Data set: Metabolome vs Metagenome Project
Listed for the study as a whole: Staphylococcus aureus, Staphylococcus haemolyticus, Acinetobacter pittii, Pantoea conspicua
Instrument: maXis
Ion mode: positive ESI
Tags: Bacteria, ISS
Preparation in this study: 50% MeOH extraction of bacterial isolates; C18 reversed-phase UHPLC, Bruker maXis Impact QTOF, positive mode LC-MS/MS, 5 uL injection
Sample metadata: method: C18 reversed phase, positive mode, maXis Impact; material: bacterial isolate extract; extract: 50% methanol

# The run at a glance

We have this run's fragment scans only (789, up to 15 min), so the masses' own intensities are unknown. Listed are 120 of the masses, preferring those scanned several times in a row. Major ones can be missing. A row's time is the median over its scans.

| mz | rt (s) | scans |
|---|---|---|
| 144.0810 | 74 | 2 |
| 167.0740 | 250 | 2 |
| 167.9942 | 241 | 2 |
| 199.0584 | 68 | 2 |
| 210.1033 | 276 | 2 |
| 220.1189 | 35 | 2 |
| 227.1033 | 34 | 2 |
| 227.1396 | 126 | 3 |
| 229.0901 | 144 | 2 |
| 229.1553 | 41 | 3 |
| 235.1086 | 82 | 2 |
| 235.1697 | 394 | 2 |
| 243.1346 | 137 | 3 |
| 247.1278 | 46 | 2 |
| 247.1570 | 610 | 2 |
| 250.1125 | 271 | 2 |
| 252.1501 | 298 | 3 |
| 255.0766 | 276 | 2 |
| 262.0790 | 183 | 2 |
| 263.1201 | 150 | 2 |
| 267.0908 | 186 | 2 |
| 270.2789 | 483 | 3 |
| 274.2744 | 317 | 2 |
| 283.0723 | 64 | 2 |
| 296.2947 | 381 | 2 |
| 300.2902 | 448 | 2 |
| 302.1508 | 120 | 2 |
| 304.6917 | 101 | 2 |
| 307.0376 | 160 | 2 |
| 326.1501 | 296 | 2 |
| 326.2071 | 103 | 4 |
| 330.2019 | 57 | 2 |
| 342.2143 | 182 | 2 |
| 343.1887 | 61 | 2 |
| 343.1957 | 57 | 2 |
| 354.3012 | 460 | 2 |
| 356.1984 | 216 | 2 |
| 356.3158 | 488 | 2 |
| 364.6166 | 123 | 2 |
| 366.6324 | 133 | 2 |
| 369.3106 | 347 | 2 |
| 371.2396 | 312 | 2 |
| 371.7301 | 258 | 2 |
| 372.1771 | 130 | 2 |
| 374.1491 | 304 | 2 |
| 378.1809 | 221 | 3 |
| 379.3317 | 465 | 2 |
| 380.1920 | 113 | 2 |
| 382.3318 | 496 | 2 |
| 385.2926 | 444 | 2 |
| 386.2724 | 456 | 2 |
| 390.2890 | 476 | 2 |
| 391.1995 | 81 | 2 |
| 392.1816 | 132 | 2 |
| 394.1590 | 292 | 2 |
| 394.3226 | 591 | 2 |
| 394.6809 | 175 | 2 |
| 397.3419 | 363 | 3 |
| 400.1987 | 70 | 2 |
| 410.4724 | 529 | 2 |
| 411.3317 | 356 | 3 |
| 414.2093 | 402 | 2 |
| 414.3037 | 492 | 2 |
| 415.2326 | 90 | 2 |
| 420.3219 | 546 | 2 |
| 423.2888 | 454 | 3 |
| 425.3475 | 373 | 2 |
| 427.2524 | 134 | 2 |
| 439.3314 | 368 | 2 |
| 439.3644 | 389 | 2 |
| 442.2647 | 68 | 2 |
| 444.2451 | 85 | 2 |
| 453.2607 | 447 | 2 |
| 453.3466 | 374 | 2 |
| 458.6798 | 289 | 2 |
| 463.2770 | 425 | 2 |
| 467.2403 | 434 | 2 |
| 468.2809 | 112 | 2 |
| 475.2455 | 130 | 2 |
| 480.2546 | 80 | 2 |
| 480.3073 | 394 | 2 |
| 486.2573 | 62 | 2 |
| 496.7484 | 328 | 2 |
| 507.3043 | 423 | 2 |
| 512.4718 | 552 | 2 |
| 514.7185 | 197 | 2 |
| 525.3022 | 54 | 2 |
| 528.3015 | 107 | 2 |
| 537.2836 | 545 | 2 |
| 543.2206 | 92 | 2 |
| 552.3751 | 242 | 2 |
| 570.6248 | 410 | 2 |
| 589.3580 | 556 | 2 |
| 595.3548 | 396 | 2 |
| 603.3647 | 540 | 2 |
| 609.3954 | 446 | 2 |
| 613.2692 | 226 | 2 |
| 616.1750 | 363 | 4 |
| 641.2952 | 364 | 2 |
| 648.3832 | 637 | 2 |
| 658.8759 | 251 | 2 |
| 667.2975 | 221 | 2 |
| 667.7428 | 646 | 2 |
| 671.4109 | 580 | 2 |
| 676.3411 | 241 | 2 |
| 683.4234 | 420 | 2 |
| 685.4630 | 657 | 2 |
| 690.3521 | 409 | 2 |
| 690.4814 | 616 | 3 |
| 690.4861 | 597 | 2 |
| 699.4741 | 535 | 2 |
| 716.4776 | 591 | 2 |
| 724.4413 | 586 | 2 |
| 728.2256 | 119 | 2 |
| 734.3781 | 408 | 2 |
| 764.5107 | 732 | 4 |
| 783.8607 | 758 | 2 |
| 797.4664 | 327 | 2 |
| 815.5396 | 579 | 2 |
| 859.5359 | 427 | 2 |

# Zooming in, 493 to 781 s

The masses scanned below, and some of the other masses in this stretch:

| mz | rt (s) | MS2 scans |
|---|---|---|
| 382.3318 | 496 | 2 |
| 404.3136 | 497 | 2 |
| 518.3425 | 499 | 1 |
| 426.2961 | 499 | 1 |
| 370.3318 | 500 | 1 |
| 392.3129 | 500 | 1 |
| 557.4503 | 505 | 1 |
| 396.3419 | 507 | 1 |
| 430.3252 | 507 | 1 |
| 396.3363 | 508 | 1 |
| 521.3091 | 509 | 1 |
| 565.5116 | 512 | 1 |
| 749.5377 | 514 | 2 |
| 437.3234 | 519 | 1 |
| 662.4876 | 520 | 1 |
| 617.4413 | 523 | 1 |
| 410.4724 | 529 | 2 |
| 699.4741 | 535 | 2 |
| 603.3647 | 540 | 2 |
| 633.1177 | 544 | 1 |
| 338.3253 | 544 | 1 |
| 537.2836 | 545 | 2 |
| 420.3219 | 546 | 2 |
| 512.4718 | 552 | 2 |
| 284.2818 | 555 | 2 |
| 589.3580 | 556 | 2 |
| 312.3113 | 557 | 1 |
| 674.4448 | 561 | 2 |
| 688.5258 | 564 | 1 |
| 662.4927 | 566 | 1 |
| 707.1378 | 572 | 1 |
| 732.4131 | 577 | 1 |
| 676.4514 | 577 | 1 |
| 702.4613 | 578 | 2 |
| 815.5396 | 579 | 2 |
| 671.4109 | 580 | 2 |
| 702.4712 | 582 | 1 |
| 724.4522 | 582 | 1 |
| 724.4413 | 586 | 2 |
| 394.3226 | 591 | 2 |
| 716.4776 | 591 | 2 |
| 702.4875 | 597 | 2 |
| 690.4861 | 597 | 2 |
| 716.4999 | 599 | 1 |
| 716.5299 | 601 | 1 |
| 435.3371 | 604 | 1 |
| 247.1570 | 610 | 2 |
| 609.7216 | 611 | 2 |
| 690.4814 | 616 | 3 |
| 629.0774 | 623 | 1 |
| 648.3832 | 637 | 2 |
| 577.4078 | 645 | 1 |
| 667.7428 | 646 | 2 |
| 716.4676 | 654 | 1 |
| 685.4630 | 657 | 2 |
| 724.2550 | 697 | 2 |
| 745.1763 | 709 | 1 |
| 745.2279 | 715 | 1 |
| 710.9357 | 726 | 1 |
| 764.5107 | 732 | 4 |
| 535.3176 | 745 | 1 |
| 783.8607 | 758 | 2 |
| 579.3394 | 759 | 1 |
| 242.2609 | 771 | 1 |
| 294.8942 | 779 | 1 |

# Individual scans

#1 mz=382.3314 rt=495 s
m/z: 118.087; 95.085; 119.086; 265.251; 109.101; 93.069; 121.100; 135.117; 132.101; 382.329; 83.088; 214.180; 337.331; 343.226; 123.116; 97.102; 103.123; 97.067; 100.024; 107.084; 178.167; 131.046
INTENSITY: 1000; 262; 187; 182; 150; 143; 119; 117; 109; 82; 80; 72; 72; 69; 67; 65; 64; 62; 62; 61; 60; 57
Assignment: C23H44NO3+; most likely C23H43NO3 as [M+H]+. No structure assigned. (p = 0.92).
Assigned peaks: m/z 93.069 C7H9+ | m/z 95.085 C7H11+ | m/z 107.084 C8H11+ | m/z 109.101 C8H13+ | m/z 119.086 C9H11+ | m/z 123.116 C9H15+ | m/z 132.101 C6H14NO2+ | m/z 135.117 C10H15+ | m/z 214.180 C12H24NO2+ | m/z 265.251 C18H33O+ | m/z 382.329 precursor

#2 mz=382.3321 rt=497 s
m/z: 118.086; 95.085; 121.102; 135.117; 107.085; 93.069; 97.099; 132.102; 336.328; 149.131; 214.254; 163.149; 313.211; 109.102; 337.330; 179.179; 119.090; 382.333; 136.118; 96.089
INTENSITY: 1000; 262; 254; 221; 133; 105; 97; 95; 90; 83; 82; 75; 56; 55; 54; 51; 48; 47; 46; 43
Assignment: Ion formula C23H44NO3+; adduct and structure open. A better scan would help confirm this. (p = 0.96).
Assigned peaks: m/z 93.069 C7H9+ | m/z 95.085 C7H11+ | m/z 107.085 C8H11+ | m/z 118.086 C5H12NO2+ | m/z 132.102 C6H14NO2+ | m/z 135.117 C10H15+ | m/z 149.131 C11H17+ | m/z 163.149 C12H19+ | m/z 179.179 C13H23+ | m/z 336.328 C22H42NO+ (CH2O2 lost) | m/z 382.333 precursor

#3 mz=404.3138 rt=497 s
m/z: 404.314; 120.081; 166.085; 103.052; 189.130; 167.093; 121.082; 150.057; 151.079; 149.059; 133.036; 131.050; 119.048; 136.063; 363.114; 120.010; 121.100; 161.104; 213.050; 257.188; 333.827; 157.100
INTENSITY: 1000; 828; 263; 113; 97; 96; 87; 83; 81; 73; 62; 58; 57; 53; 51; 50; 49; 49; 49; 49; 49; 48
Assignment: Elutes with scan 1, and together they fit one molecule, C23H43NO3, as [M+H]+ there and [M+Na]+ here. That would make the ion C23H43NNaO3+.
Assigned peaks: m/z 119.048 C6H8NaO+ | m/z 120.081 C8H10N+ | m/z 149.059 C9H9O2+ | m/z 157.100 C12H13+ | m/z 166.085 C9H12NO2+ | m/z 257.188 C16H26NaO+ | m/z 404.314 precursor

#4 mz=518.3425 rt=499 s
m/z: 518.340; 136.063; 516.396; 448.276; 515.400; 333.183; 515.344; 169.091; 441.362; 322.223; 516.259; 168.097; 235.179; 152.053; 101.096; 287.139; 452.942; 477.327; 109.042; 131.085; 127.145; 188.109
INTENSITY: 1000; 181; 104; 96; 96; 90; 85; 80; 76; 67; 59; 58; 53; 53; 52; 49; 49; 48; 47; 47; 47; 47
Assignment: Small ions: 131.085 C10H11+, 101.096 C6H13O+.

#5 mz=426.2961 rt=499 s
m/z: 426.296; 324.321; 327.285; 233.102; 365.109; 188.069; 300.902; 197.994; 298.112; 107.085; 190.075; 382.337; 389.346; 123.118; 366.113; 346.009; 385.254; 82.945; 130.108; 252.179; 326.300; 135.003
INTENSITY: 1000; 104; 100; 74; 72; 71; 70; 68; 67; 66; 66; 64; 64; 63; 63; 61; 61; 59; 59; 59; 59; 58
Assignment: Comes out with scan 1, and the two masses fit one molecule, C23H43NO3, as [M+H]+ there and [M+2Na-H]+ here. Without that clue: Tentative composition C25H41NNaO3+. This ion alone may not settle the call.

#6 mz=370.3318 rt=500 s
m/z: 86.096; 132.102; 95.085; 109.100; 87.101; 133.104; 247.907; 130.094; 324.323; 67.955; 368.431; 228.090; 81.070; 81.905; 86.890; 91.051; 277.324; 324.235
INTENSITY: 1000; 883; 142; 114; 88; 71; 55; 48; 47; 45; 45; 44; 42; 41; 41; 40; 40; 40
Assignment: Tentative composition C22H44NO3+. This spectrum alone may not be enough to confirm it. (p = 0.54).
Assigned peaks: m/z 81.070 C6H9+ | m/z 86.096 C5H12N+ | m/z 95.085 C7H11+ | m/z 132.102 C6H14NO2+

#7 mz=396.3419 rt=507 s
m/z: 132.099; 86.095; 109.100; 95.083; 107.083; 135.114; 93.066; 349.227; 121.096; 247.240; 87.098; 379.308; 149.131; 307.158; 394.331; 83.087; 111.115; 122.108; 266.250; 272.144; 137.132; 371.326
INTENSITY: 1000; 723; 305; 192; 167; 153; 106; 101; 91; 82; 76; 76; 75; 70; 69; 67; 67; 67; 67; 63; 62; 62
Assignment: Small ions: 137.132 C10H17+, 121.096 C4H13N2O2+, 86.095 C5H12N+. Possible markers: 86.095 (leucine or isoleucine immonium).

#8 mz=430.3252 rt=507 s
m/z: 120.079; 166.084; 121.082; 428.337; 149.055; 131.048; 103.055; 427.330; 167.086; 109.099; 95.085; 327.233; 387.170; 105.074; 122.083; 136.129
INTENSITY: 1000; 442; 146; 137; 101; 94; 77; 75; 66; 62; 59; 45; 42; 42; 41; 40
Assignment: Small ions: 103.055 C8H7+, 95.085 C7H11+.

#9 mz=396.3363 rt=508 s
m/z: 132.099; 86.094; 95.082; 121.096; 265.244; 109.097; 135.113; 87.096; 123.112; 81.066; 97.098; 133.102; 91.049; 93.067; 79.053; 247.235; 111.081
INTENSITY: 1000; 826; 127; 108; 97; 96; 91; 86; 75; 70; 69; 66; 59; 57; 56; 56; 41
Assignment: Small ions: 121.096 C4H13N2O2+, 79.053 C6H7+.

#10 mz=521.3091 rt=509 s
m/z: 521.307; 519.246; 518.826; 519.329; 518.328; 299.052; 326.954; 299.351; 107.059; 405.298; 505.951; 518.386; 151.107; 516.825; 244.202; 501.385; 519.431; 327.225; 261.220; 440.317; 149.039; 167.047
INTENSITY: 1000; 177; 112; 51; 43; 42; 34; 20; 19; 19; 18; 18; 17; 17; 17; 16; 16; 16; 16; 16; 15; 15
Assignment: Small ions: 151.107 C5H15N2O3+, 107.059 C6H7N2+.

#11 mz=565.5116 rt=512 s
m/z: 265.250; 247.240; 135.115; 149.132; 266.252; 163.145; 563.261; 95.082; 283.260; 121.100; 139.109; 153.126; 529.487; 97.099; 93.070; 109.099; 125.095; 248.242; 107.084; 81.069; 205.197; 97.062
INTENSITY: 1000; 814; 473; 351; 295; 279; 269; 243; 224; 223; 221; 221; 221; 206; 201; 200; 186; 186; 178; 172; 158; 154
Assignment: Small ions: 149.132 C11H17+, 93.070 C7H9+.

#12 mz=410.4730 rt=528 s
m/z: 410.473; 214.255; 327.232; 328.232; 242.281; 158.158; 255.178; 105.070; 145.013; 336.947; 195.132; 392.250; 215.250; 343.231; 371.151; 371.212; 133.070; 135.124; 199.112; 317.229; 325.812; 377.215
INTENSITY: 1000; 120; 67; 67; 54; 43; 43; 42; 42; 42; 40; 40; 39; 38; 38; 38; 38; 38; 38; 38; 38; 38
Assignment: Tentative composition C28H60N+. A better scan would help confirm this.

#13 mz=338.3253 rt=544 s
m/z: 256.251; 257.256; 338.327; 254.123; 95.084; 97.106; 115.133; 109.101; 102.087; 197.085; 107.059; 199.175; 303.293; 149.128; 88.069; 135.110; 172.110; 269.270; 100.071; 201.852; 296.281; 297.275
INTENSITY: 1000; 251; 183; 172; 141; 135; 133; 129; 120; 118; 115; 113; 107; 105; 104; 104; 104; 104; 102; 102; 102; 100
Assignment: Small ions: 109.101 C8H13+, 107.059 C6H7N2+.

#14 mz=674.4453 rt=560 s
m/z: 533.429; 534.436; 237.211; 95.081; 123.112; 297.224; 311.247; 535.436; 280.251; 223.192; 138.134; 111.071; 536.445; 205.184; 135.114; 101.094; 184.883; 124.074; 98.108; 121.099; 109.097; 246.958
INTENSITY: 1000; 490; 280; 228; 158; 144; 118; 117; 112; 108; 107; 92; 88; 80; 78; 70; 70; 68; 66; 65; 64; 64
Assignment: Unknown.

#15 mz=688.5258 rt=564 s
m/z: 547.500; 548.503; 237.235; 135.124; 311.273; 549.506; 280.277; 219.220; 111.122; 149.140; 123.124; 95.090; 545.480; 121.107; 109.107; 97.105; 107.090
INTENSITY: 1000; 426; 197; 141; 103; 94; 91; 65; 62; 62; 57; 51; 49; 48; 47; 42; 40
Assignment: Tentative composition C38H75NO7P+.
Assigned peaks: m/z 311.273 C23H35+

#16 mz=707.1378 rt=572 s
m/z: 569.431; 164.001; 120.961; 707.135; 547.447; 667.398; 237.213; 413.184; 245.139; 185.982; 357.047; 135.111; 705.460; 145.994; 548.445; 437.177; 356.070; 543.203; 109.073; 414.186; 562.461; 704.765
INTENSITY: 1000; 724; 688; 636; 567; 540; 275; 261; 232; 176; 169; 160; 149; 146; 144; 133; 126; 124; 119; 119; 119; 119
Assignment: Unknown.

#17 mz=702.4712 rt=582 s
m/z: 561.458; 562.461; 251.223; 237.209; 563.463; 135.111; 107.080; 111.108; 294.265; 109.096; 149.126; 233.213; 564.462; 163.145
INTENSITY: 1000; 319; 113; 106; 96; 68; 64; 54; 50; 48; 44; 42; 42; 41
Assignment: Ion formula C37H69NO9P+; adduct and structure open.

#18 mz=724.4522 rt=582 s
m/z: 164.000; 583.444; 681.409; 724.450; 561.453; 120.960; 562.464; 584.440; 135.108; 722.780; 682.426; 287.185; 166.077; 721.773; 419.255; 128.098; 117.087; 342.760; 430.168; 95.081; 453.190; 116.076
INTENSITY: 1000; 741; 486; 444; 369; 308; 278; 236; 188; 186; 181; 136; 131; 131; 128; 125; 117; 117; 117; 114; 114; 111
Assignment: Ion formula C37H68NNaO9P+; adduct and structure open. This ion alone may not settle the call.

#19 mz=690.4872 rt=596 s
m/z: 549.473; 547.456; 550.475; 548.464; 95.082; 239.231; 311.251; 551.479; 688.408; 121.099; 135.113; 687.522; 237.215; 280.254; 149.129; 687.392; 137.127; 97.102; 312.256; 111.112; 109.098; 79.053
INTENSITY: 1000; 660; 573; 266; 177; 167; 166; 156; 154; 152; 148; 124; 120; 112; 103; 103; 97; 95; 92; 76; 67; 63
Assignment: Small ions: 97.102 C7H13+, 79.053 C6H7+.

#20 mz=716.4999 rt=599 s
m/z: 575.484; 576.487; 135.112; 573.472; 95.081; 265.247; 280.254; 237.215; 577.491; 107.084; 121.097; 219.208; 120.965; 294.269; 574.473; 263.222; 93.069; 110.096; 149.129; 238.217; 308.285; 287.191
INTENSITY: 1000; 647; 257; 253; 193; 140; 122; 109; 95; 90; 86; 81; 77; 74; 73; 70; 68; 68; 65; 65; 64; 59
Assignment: Small ions: 135.112 C5H15N2O2+, 121.097 C4H13N2O2+, 110.096 C7H12N+, 93.069 C7H9+.

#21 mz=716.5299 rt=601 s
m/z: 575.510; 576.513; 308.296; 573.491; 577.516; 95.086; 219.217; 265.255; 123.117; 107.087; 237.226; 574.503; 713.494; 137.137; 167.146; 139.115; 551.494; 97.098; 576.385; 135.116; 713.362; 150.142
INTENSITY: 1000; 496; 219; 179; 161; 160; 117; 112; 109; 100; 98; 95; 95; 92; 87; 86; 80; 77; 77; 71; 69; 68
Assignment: Losses from the precursor: C2H8NO4P to 575.510. Small ions: 135.116 C10H15+, 123.117 C9H15+, 95.086 C7H11+.

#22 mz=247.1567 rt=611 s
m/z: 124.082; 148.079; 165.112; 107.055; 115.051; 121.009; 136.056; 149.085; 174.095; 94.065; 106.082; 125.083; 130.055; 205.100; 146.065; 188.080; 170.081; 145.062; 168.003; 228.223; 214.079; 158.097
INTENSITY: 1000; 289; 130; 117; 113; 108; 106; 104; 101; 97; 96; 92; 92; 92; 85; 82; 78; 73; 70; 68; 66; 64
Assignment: The ion at 124.082 would be the monomer if this is a proton-bound dimer. Small ions: 158.097 C11H12N+, 94.065 C6H8N+.

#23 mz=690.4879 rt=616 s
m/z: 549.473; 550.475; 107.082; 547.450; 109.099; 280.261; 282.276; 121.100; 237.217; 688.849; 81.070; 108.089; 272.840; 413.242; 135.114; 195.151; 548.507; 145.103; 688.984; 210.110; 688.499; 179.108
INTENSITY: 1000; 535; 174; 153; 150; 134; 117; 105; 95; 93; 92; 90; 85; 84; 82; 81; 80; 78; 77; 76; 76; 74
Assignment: Small ions: 81.070 C6H9+.

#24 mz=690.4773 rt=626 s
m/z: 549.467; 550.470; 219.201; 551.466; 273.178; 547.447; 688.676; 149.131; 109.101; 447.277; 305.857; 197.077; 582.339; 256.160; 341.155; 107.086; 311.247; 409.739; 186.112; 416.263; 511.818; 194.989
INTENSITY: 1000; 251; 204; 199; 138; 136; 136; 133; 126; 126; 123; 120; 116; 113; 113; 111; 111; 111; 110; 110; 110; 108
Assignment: Small ions: 109.101 C8H13+, 107.086 C8H11+.

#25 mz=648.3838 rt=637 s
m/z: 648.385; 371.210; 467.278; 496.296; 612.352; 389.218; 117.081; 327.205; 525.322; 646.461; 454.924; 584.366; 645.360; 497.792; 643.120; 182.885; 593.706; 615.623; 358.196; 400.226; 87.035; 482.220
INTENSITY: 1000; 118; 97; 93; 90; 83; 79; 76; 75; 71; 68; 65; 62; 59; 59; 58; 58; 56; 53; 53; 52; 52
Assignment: Best formula C39H46FN7O as [M+H]+; not identified further.
Assigned peaks: m/z 87.035 C3H4FN2+ | m/z 327.205 C18H25N5O+• | m/z 358.196 C25H25FN+ | m/z 389.218 C23H27N5O+• | m/z 467.278 C30H35N4O+ | m/z 482.220 C28H27FN6O+• | m/z 496.296 C30H36N6O+• | m/z 584.366 C35H45FN6O+• | m/z 612.352 C39H44N6O+• | m/z 648.385 precursor

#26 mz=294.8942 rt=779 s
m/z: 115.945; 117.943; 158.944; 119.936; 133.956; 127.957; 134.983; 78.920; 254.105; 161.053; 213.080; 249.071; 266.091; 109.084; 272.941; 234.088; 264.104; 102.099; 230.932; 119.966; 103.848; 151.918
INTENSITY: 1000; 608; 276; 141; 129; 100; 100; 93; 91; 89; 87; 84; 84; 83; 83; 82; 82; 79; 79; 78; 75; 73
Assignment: Reads as inorganic or metal-containing ion. (p = 0.65)

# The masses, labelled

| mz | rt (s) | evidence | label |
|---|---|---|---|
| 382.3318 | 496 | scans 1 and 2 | probably C23H43NO3 [M+H]+ |
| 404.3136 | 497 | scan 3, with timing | probably [M+Na]+ of the molecule that gives 382.3318 (C23H43NO3) |
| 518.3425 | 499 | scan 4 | unknown |
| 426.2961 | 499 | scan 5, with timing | tentatively C25H41NNaO3+, though it may just be [M+2Na-H]+ of the molecule that gives 382.3318 (C23H43NO3) |
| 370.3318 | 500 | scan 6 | tentatively C22H44NO3+ |
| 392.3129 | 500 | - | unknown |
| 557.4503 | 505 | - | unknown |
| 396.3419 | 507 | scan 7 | unknown |
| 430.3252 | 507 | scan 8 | unknown |
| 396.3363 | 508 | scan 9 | unknown |
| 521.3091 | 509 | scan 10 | unknown |
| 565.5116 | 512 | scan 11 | unknown |
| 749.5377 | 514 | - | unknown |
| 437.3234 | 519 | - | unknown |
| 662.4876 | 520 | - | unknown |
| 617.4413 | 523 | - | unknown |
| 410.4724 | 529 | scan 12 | tentatively C28H60N+ |
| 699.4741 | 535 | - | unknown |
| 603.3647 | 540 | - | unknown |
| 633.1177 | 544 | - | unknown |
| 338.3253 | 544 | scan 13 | unknown |
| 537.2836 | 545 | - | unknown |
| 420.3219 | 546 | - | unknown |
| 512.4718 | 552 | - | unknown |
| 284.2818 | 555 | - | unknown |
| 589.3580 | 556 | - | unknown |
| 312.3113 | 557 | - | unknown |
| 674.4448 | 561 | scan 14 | unknown |
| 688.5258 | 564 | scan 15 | tentatively C38H75NO7P+ |
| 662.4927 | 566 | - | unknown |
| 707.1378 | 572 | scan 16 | unknown |
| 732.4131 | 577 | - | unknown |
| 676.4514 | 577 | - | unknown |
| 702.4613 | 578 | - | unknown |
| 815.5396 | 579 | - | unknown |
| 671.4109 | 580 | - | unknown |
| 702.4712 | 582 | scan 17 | probably C37H69NO9P+ |
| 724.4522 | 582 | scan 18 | probably C37H68NNaO9P+ |
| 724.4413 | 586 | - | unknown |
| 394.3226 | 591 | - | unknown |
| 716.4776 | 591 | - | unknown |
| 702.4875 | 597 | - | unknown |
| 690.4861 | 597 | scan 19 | unknown |
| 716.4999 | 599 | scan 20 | unknown |
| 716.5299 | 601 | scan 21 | unknown |
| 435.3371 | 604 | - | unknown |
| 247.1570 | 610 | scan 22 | unknown |
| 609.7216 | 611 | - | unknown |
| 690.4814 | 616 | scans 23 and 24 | unknown |
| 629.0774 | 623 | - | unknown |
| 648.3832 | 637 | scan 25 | probably C39H46FN7O [M+H]+ |
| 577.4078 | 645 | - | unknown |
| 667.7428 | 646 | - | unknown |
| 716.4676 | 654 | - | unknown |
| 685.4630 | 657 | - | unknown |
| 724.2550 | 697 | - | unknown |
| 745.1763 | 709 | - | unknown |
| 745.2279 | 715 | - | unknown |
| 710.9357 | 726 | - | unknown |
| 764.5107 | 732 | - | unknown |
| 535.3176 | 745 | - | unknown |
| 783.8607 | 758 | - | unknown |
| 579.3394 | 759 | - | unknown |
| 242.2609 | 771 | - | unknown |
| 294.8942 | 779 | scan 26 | probably an inorganic or metal-containing ion |

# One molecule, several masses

- At 496 s, 2 masses probably come from one molecule, C23H43NO3: 382.3318 [M+H]+ and 404.3136 [M+Na]+.